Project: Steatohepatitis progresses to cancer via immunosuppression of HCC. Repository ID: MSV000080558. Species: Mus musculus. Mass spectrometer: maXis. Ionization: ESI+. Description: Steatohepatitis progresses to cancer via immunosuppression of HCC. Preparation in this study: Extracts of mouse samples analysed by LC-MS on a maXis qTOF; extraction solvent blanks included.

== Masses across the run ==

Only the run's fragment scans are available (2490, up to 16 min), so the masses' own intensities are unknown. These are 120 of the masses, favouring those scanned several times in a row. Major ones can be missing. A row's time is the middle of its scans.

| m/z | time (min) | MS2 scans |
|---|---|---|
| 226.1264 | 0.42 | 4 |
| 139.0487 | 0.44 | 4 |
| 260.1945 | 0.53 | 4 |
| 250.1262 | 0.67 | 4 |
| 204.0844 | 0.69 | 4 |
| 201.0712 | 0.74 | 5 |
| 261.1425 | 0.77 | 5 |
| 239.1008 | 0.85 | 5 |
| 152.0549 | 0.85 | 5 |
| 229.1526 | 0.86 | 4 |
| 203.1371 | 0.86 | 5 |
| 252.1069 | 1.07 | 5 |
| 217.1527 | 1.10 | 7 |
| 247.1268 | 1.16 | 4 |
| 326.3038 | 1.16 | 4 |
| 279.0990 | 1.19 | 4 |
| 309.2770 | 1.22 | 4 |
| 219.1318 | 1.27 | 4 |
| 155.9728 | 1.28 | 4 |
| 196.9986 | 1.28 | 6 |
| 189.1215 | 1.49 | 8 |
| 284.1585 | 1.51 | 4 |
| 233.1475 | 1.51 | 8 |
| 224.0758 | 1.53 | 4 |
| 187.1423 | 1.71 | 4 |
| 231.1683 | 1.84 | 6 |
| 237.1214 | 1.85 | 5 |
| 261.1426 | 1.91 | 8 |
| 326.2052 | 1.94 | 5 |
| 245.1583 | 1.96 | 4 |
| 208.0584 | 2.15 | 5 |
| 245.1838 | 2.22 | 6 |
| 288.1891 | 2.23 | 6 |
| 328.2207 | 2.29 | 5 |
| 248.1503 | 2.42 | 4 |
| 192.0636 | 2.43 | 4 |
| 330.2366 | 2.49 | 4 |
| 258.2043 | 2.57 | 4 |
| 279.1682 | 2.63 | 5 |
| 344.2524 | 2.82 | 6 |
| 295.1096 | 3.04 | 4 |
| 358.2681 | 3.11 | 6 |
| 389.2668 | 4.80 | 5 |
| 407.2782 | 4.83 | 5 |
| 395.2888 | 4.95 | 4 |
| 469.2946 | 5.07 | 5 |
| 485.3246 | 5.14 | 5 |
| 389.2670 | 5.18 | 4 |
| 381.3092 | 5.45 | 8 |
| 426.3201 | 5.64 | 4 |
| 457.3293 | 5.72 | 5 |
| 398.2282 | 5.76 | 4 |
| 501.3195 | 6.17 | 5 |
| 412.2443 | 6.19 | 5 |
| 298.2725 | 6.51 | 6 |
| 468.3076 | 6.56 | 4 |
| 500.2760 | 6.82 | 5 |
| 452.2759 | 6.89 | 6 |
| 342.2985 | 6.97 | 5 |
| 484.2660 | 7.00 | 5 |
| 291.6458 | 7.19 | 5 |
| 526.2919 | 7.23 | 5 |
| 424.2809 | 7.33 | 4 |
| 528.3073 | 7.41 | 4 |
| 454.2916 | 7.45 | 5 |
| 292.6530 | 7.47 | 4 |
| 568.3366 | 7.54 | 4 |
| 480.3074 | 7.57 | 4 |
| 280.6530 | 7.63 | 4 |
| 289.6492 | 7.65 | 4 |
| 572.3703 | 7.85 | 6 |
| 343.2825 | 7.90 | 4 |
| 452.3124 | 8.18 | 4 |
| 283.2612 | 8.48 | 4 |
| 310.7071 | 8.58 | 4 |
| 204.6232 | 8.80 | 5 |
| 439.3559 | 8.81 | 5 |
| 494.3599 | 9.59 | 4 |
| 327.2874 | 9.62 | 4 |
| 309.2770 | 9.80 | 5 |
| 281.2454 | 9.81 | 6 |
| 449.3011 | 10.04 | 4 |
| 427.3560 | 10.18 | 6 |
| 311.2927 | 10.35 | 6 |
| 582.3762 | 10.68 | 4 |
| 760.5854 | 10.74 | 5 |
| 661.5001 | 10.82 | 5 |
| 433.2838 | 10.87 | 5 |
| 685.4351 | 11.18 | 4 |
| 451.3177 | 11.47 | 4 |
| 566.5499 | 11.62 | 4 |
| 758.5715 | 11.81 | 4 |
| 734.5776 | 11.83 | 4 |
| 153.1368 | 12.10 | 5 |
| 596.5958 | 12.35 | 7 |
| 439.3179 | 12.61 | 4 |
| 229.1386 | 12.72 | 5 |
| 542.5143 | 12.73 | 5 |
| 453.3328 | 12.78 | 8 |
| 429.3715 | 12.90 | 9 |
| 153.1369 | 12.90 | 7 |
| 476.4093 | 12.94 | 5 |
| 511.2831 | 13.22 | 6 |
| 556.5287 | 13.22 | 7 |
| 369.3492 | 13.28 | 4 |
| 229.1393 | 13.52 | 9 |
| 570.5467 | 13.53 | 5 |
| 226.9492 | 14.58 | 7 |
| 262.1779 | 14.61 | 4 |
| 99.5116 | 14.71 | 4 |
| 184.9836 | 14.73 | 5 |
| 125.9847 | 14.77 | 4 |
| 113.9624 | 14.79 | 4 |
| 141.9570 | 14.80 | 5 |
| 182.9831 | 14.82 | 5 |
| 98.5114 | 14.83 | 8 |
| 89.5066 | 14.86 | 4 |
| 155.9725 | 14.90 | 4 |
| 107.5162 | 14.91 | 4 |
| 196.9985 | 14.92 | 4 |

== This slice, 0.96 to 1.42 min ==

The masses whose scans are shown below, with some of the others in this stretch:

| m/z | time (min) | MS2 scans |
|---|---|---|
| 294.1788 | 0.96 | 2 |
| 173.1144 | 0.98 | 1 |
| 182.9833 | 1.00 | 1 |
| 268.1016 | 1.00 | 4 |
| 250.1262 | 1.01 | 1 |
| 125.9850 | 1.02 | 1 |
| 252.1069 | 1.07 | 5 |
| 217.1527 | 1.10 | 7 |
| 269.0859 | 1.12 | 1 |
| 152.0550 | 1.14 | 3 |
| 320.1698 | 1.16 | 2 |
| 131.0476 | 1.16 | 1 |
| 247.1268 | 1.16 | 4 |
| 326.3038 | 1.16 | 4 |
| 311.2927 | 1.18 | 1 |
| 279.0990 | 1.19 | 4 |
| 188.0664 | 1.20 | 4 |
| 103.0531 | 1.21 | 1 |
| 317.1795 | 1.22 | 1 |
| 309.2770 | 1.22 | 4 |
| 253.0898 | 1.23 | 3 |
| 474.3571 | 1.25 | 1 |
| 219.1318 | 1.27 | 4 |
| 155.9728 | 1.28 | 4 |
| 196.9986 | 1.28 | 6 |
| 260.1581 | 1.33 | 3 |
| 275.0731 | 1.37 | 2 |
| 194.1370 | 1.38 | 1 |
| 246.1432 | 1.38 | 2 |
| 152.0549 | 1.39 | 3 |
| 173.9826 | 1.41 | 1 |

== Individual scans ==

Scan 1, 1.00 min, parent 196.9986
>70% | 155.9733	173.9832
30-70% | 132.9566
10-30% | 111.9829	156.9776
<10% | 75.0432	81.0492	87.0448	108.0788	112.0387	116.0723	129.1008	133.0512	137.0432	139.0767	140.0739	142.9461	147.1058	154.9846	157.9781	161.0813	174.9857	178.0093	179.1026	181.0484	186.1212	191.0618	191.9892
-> Reads as inorganic or metal-containing ion. (p = 0.80)

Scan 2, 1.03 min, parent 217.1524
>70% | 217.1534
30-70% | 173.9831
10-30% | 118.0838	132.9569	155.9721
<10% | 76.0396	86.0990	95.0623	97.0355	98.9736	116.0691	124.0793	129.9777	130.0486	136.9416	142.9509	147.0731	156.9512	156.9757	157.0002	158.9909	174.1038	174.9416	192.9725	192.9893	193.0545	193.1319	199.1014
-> The ion is C10H21N2O3+. A better scan would help confirm this. Some main peaks are unassigned, so the spectrum may be mixed.

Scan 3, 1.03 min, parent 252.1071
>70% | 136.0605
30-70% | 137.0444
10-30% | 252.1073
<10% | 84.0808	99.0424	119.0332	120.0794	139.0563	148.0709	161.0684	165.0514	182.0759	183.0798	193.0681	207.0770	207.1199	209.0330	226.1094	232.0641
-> [M+H]+ of C10H13N5O3; best candidate, uncertain: Deoxyadenosine, Nc1ncnc2c1ncn2C1CC(O)C(CO)O1. (p = 0.66).
Assigned peaks:
m/z 120.0794 C8H10N+
m/z 136.0605 C5H6N5+
m/z 137.0444 C5H5N4O+
m/z 252.1073 C10H14N5O3+ (precursor)
Structure candidates for C10H13N5O3 [M+H]+, most likely first:
Deoxyadenosine, Nc1ncnc2c1ncn2C1CC(O)C(CO)O1: 66%
not listed: 34%

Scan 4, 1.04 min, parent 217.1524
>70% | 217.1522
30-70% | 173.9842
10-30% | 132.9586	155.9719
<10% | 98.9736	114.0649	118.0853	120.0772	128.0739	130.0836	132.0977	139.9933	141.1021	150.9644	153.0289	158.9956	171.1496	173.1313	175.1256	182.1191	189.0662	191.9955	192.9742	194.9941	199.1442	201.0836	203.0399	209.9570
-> Tentative composition C10H21N2O3+. A better scan would help confirm this.

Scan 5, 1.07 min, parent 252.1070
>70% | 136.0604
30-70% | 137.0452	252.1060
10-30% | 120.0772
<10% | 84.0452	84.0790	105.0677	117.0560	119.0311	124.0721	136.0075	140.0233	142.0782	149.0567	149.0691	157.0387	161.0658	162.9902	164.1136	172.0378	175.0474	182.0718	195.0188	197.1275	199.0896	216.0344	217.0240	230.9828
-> Ion C10H14N5O3+, likely [M+H]+ of C10H13N5O3; structure open. (p = 0.84).
Assigned peaks:
m/z 136.0604 C5H6N5+
m/z 137.0452 C5H5N4O+
m/z 252.1060 C10H14N5O3+ (precursor)
Structure candidates for C10H13N5O3 [M+H]+, most likely first:
cordycepin, Nc1ncnc2c1ncn2C1OC(CO)CC1O: 22%
5'-deoxyadenosine, CC1OC(n2cnc3c(N)ncnc32)C(O)C1O: 6%
Oxetanocin A, Nc1ncnc2c1ncn2C1OC(CO)C1CO: 6%
not listed: 66%

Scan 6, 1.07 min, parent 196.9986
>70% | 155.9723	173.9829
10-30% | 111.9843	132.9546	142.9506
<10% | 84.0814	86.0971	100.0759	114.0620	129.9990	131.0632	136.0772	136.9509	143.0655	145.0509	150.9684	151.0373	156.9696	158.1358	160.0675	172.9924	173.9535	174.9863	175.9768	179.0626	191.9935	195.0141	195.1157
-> Reads as inorganic or metal-containing ion. (p = 0.80)

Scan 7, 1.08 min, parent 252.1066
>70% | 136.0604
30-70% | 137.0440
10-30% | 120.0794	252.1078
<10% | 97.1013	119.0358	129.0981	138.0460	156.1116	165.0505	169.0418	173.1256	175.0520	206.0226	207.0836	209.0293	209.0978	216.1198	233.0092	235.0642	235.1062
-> [M+H]+ of C10H13N5O3; best candidate, uncertain: Deoxyadenosine, Nc1ncnc2c1ncn2C1CC(O)C(CO)O1. (p = 0.57).
Assigned peaks:
m/z 120.0794 C8H10N+
m/z 136.0604 C5H6N5+
m/z 137.0440 C5H5N4O+
m/z 252.1078 C10H14N5O3+ (precursor)
Structure candidates for C10H13N5O3 [M+H]+, most likely first:
Deoxyadenosine, Nc1ncnc2c1ncn2C1CC(O)C(CO)O1: 57%
5'-deoxyadenosine, CC1OC(n2cnc3c(N)ncnc32)C(O)C1O: 4%
cordycepin, Nc1ncnc2c1ncn2C1OC(CO)CC1O: 4%
not listed: 35%

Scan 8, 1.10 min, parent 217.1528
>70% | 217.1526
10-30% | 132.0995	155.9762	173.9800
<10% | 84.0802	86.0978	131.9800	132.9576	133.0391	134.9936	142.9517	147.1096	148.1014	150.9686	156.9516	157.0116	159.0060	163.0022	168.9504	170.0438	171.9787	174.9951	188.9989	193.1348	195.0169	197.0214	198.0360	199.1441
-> The ion is C10H21N2O3+. A better scan would help confirm this.

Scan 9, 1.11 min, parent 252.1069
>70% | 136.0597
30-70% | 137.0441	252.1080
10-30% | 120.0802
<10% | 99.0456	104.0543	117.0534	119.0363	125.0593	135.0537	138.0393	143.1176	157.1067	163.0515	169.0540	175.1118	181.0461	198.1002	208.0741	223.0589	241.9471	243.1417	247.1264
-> [M+H]+ of C10H13N5O3; best candidate, uncertain: Deoxyadenosine, Nc1ncnc2c1ncn2C1CC(O)C(CO)O1. (p = 0.57).
Assigned peaks:
m/z 117.0534 C5H9O3+
m/z 120.0802 C8H10N+
m/z 136.0597 C5H6N5+
m/z 137.0441 C5H5N4O+
m/z 252.1080 C10H14N5O3+ (precursor)
Structure candidates for C10H13N5O3 [M+H]+, most likely first:
Deoxyadenosine, Nc1ncnc2c1ncn2C1CC(O)C(CO)O1: 57%
5'-deoxyadenosine, CC1OC(n2cnc3c(N)ncnc32)C(O)C1O: 4%
cordycepin, Nc1ncnc2c1ncn2C1OC(CO)CC1O: 4%
not listed: 35%

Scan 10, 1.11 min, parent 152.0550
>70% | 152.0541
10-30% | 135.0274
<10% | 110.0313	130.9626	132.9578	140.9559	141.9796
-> The ion is C4H10NO5+. A better scan would help confirm this.

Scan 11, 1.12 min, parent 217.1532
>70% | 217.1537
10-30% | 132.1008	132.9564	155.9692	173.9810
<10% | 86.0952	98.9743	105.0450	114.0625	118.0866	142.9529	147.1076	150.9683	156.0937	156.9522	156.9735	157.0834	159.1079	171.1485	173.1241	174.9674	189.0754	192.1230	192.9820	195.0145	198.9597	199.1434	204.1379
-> The ion is C10H21N2O3+. A better scan would help confirm this.

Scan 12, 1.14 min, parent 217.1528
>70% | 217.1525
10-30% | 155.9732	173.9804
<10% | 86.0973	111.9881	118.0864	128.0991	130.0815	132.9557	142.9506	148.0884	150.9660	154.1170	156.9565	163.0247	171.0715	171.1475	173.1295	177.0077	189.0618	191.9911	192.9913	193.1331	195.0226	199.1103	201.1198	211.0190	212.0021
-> The ion is C10H21N2O3+. A better scan would help confirm this.

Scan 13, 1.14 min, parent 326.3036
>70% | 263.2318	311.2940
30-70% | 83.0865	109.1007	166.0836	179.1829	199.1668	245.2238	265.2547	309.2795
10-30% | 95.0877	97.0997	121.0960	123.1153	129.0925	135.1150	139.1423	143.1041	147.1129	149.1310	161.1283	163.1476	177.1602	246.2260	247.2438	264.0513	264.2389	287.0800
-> The ion is C20H40NO2+.

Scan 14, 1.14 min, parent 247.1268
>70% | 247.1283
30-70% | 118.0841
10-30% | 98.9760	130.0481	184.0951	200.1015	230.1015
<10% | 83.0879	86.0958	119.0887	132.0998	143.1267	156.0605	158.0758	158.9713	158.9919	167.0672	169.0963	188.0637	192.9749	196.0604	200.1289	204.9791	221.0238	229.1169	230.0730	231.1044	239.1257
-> Tentative composition C10H19N2O5+. (p = 0.56). Likely class: Carboxylic acids and derivatives.
Assigned peaks:
m/z 86.0958 C5H12N+
m/z 118.0841 C5H12NO2+
m/z 130.0481 C5H8NO3+
m/z 132.0998 C6H14NO2+
m/z 169.0963 C8H13N2O2+ loss of C2H6O3
m/z 184.0951 C9H14NO3+ loss of CH5NO2
m/z 229.1169 C10H17N2O4+ loss of H2O
m/z 230.1015 C10H16NO5+ loss of NH3
m/z 247.1283 C10H19N2O5+ (precursor)

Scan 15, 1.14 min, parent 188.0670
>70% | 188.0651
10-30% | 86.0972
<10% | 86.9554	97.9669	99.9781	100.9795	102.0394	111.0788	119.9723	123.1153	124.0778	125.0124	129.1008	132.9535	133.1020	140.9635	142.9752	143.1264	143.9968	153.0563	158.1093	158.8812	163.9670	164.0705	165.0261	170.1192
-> Tentative composition C6H10N3O4+. A better scan would help confirm this.

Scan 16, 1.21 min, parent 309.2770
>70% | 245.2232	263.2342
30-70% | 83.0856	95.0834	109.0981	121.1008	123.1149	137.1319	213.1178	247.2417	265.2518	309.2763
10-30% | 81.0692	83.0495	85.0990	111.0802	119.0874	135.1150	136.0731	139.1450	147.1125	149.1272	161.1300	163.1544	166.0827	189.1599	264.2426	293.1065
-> The ion is C20H37O2+. (p = 0.99).
Assigned peaks:
m/z 81.0692 C6H9+
m/z 83.0495 C5H7O+
m/z 83.0856 C6H11+
m/z 111.0802 C7H11O+
m/z 121.1008 C9H13+
m/z 123.1149 C9H15+
m/z 135.1150 C10H15+
m/z 137.1319 C10H17+
m/z 161.1300 C12H17+
m/z 245.2232 C18H29+
m/z 247.2417 C18H31+ loss of C2H6O2
m/z 263.2342 C18H31O+ loss of C2H6O
m/z 265.2518 C18H33O+ loss of C2H4O
m/z 309.2763 C20H37O2+ (precursor)

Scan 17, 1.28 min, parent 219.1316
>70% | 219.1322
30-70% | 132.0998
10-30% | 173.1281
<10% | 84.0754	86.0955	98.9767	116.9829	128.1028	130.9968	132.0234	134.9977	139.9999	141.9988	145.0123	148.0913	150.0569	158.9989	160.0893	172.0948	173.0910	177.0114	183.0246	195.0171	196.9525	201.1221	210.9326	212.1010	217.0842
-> Ion C9H19N2O4+, likely [M+H]+ of C9H18N2O4; structure open. (p = 0.94).
Assigned peaks:
m/z 86.0955 C5H12N+
m/z 132.0998 C6H14NO2+ loss of C3H5NO2
m/z 172.0948 C8H14NO3+ loss of CH5NO
m/z 173.0910 C7H13N2O3+ loss of C2H6O
m/z 173.1281 C8H17N2O2+ loss of CH2O2
m/z 201.1221 C9H17N2O3+ loss of H2O
m/z 219.1322 C9H19N2O4+ (precursor)
Structure candidates for C9H18N2O4 [M+H]+, most likely first:
Serylleucine, CC(C)CC(NC(=O)C(N)CO)C(=O)O: 32%
Ser-Ile, CCC(C)C(NC(=O)C(N)CO)C(=O)O: 9%
not listed: 59%

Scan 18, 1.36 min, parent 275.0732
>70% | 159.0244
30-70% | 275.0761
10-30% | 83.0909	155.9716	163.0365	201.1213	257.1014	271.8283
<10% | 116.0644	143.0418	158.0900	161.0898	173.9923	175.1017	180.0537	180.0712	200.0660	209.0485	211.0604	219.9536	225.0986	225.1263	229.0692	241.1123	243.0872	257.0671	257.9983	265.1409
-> Ion C10H12N4NaO4+, likely [M+Na]+ of C10H12N4O4; structure open. This ion alone may not settle the call. (p = 0.91).
Assigned peaks:
m/z 143.0418 C3H8N2NaO3+
m/z 229.0692 C9H10N4NaO2+ loss of CH2O2
m/z 275.0761 C10H12N4NaO4+ (precursor)

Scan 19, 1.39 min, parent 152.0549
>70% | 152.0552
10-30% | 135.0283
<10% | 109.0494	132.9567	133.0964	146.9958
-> The ion is C4H10NO5+. (p = 1.00).
Assigned peaks:
m/z 109.0494 C3H9O4+ loss of HNCO
m/z 135.0283 C4H7O5+ loss of NH3
m/z 152.0552 C4H10NO5+ (precursor)

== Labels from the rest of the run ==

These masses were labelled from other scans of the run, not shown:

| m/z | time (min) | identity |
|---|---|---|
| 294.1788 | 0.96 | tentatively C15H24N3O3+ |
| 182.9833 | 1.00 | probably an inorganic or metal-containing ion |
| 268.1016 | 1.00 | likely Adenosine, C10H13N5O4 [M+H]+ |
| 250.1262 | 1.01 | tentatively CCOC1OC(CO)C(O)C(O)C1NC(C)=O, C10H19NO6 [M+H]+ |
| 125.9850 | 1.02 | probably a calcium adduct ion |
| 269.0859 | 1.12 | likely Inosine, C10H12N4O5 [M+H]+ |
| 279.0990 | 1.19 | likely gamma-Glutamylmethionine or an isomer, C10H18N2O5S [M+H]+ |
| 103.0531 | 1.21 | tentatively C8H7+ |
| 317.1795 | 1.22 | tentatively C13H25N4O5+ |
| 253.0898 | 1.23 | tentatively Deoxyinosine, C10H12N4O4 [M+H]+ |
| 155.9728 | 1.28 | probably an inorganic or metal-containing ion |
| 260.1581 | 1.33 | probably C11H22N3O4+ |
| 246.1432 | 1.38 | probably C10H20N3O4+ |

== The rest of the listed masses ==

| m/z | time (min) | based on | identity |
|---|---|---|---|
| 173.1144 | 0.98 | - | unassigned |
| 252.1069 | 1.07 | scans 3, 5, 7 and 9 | tentatively Deoxyadenosine, C10H13N5O3 [M+H]+ |
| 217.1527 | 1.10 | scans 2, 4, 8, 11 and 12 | probably C10H21N2O3+ (the spectrum may be mixed) |
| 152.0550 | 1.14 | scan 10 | probably C4H10NO5+ |
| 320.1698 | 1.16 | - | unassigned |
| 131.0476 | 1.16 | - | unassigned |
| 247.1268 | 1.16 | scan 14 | tentatively C10H19N2O5+ |
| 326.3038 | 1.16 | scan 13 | probably C20H40NO2+ |
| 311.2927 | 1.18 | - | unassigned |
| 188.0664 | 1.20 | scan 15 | tentatively C6H10N3O4+ |
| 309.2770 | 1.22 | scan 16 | C20H37O2+ |
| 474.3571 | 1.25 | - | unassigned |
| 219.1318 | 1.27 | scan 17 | probably C9H18N2O4 [M+H]+ |
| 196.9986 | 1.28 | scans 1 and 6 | probably an inorganic or metal-containing ion |
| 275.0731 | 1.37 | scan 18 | probably C10H12N4O4 [M+Na]+ |
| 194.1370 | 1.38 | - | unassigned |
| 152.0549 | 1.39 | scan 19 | C4H10NO5+ |
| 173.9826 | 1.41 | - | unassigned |